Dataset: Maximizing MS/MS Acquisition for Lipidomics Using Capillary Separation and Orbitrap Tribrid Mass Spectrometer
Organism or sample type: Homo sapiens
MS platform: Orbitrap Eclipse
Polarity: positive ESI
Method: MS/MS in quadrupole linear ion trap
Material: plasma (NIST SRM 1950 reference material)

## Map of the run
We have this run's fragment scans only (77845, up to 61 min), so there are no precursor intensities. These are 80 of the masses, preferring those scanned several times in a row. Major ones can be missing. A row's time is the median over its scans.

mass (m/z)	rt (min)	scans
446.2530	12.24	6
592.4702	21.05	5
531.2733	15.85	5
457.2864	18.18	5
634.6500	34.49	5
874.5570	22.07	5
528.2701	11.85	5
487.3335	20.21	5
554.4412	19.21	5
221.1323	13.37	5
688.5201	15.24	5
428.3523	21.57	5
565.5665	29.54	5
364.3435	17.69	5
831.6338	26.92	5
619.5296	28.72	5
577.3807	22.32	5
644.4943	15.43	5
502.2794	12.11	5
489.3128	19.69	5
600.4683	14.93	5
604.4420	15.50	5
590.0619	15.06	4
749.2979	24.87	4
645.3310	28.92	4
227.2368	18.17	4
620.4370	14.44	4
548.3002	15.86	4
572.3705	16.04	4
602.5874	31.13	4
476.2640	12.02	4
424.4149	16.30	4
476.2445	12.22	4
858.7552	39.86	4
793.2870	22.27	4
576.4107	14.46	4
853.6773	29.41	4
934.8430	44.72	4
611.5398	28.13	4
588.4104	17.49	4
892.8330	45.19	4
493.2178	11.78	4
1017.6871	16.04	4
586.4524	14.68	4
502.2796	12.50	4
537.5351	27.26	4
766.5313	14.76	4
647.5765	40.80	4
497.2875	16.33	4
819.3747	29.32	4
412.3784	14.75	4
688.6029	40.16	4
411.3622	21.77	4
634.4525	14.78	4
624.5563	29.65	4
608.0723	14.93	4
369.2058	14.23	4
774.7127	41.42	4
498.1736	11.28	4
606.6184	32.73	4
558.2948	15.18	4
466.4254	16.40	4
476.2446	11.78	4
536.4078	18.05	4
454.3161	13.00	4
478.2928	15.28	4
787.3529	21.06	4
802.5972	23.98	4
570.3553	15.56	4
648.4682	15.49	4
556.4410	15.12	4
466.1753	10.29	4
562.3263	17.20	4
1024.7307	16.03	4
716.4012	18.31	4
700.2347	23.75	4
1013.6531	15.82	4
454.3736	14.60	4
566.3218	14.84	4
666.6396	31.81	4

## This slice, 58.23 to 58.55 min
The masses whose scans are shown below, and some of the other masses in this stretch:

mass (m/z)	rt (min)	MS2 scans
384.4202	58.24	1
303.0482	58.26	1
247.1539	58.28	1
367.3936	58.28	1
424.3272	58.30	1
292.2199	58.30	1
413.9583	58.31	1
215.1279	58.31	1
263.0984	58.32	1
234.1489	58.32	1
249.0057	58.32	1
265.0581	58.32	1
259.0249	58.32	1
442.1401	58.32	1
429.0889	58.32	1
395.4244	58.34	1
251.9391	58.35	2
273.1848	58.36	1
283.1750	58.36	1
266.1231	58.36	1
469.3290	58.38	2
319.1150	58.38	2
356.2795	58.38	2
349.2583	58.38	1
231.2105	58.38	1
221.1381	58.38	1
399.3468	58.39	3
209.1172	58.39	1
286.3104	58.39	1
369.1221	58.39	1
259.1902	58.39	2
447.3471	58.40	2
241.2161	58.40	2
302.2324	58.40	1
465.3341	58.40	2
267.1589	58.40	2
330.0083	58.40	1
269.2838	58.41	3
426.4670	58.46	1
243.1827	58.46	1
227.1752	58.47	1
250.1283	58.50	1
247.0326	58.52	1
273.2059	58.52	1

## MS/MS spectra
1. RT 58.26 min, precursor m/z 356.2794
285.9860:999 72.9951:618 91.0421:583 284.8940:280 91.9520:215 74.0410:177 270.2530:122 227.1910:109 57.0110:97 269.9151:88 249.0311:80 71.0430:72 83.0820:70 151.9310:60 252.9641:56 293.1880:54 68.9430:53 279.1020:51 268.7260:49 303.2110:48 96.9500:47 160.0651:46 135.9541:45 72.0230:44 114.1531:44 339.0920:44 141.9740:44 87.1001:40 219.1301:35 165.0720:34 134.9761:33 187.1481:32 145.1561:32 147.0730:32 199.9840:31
Tentative composition C20H38NO4+. Much of the strong signal is not assigned to this ion.

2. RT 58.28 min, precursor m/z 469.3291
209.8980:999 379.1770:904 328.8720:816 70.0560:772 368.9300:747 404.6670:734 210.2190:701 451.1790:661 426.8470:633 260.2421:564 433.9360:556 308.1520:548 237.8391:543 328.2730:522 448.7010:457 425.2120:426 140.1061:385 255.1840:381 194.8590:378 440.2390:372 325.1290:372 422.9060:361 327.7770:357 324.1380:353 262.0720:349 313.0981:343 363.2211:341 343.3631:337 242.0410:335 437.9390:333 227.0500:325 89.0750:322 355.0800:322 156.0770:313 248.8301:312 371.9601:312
Tentative composition C28H46NaO4+. Another ion of the same compound would help confirm this. Much of the strong signal is not assigned to this ion.

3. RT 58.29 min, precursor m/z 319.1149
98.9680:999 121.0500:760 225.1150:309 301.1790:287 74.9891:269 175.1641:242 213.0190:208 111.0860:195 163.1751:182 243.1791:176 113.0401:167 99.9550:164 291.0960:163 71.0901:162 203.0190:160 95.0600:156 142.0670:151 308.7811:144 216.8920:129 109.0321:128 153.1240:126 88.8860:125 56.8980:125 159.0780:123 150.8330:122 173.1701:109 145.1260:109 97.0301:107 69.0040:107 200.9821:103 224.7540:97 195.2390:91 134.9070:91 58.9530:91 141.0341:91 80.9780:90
Tentative composition C15H20NaO6+.

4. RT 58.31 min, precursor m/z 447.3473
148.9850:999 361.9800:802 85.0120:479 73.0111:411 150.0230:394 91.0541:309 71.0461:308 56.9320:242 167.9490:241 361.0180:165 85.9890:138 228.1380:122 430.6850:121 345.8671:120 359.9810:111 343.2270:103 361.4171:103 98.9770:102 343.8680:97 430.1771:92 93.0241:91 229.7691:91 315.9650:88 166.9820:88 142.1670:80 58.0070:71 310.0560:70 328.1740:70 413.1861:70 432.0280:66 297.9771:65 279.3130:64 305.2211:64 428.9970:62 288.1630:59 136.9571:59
Tentative composition C28H47O4+. Much of the strong signal is not assigned to this ion.

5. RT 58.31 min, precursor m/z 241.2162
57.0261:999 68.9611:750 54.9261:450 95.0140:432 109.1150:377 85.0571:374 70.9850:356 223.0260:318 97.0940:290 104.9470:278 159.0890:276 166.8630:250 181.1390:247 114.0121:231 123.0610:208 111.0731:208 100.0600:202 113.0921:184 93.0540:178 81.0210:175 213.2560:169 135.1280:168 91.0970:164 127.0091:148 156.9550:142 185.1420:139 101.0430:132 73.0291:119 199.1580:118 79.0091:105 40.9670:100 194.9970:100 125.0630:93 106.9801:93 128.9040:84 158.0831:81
Tentative composition C15H29O2+. Much of the strong signal is not assigned to this ion.

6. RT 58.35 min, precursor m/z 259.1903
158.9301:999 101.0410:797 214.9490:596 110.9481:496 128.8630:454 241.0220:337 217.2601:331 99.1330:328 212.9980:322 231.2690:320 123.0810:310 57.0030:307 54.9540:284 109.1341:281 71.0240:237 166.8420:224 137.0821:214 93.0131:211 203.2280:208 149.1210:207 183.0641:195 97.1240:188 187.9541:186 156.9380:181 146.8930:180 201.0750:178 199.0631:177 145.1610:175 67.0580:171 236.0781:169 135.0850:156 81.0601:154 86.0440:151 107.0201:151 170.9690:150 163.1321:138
Unknown.

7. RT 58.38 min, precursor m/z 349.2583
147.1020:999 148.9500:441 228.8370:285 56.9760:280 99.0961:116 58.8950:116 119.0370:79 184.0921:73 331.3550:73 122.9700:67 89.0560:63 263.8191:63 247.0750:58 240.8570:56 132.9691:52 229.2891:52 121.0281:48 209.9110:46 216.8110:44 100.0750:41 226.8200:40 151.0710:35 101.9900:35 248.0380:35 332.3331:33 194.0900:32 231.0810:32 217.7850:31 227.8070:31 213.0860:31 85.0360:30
Tentative composition C18H37O6+.

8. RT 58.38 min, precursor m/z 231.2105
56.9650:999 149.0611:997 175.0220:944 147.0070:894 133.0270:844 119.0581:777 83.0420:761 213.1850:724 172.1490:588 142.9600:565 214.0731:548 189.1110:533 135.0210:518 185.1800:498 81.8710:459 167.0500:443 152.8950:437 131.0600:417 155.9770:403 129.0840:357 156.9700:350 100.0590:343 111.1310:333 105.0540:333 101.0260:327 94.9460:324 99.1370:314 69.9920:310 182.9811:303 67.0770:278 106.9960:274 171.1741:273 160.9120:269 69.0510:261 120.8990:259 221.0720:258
Unassigned.

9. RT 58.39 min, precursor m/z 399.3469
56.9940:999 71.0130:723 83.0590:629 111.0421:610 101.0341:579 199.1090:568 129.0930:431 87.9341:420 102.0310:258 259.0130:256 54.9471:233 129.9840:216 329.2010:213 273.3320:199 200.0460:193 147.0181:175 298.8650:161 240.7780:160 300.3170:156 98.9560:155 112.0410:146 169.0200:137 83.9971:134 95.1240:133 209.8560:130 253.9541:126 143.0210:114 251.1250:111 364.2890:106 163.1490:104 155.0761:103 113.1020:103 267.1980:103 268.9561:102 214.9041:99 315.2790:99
Tentative composition C24H47O4+. Much of the strong signal is not assigned to this ion.

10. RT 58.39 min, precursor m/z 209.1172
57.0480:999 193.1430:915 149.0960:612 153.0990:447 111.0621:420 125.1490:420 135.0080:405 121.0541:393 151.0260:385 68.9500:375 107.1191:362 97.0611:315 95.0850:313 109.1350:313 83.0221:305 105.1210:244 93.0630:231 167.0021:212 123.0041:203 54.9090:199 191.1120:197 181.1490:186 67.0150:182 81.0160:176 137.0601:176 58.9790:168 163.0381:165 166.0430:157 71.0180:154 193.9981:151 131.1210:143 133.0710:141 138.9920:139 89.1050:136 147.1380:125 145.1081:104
Tentative composition C12H17O3+.

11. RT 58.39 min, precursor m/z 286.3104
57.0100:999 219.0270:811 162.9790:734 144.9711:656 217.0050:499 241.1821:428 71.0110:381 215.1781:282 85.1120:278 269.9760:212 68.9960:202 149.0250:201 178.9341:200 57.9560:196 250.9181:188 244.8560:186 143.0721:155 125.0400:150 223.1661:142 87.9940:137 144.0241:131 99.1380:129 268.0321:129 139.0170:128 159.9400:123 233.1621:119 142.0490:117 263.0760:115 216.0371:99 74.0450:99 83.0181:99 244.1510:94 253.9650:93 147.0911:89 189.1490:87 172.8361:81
Tentative composition C18H40NO+. Much of the strong signal is not assigned to this ion.

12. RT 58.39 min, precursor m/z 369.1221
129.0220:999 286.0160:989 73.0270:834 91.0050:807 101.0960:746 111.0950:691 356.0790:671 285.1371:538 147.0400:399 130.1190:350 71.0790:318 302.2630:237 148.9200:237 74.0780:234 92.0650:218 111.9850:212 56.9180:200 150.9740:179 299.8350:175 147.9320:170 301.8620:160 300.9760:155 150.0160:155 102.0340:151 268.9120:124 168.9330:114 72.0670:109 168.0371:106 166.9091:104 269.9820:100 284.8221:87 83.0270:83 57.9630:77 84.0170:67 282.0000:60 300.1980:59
Unassigned.

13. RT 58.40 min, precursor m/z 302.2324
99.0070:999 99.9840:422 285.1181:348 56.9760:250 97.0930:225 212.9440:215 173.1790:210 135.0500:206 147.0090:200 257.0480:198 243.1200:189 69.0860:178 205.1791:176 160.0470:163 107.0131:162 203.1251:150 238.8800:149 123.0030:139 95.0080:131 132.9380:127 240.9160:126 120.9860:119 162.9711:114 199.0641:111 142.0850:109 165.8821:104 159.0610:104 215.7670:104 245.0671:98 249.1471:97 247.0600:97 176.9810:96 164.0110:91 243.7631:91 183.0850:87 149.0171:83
Tentative composition C16H32NO4+. Much of the strong signal is not assigned to this ion.

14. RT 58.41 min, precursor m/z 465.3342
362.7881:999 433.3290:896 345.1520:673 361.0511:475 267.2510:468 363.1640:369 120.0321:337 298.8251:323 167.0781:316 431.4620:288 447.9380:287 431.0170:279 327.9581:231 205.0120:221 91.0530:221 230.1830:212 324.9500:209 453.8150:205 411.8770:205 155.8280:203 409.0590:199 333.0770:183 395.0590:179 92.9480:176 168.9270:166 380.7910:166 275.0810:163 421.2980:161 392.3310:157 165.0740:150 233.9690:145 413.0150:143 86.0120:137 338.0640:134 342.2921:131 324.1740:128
Tentative composition C26H50KO4+. Another ion of the same compound would help confirm this. Much of the strong signal is not assigned to this ion.

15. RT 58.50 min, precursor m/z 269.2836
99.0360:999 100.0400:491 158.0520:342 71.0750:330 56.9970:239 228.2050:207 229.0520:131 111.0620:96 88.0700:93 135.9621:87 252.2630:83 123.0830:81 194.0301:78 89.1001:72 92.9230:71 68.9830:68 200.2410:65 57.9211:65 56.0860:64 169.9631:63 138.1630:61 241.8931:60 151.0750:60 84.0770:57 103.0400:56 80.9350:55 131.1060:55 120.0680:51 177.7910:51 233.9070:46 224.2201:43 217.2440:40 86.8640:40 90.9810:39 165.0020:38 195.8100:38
No annotation.

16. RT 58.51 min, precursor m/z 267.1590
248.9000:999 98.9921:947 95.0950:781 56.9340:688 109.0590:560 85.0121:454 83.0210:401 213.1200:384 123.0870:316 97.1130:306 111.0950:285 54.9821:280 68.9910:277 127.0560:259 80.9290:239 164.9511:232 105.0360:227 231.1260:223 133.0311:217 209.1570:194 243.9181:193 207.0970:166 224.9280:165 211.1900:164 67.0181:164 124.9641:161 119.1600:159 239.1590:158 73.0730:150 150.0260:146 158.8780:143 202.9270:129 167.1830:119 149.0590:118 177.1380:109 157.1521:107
Tentative composition C15H23O4+. The call may need more than this one scan. Much of the strong signal is not assigned to this ion.

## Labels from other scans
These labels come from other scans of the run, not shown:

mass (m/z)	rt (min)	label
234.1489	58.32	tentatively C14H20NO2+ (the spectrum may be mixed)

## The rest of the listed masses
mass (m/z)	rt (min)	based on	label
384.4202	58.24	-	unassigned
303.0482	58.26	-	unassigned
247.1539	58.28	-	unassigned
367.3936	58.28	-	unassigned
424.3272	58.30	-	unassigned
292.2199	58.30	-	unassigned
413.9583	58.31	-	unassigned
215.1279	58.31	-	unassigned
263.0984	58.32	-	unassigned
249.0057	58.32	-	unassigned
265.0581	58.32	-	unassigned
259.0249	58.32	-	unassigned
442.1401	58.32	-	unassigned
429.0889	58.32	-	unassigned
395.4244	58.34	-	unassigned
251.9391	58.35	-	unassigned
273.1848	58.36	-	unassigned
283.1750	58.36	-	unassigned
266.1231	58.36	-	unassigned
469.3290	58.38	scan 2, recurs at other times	tentatively C28H46NaO4+ (the spectrum may be mixed) (perhaps background, or a peak's tail)
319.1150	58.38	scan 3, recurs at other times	tentatively C15H20NaO6+ (perhaps background, or a peak's tail)
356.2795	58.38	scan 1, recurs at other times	tentatively C20H38NO4+ (the spectrum may be mixed) (perhaps background, or a peak's tail)
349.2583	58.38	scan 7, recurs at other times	tentatively C18H37O6+ (perhaps background, or a peak's tail)
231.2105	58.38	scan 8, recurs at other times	unassigned (perhaps background, or a peak's tail)
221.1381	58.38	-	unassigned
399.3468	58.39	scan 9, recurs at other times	tentatively C24H47O4+ (the spectrum may be mixed) (perhaps background, or a peak's tail)
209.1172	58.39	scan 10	tentatively C12H17O3+
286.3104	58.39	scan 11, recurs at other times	tentatively C18H40NO+ (the spectrum may be mixed) (perhaps background, or a peak's tail)
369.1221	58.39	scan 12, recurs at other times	unassigned (perhaps background, or a peak's tail)
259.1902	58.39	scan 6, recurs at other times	unassigned (perhaps background, or a peak's tail)
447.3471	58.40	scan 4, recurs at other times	tentatively C28H47O4+ (the spectrum may be mixed) (perhaps background, or a peak's tail)
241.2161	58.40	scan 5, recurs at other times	tentatively C15H29O2+ (the spectrum may be mixed) (perhaps background, or a peak's tail)
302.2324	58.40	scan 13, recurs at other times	tentatively C16H32NO4+ (the spectrum may be mixed) (perhaps background, or a peak's tail)
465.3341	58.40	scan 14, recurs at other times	tentatively C26H50KO4+ (the spectrum may be mixed) (perhaps background, or a peak's tail)
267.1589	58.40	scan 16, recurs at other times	tentatively C15H23O4+ (the spectrum may be mixed) (perhaps background, or a peak's tail)
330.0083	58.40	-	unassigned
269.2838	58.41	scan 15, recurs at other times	unassigned (perhaps background, or a peak's tail)
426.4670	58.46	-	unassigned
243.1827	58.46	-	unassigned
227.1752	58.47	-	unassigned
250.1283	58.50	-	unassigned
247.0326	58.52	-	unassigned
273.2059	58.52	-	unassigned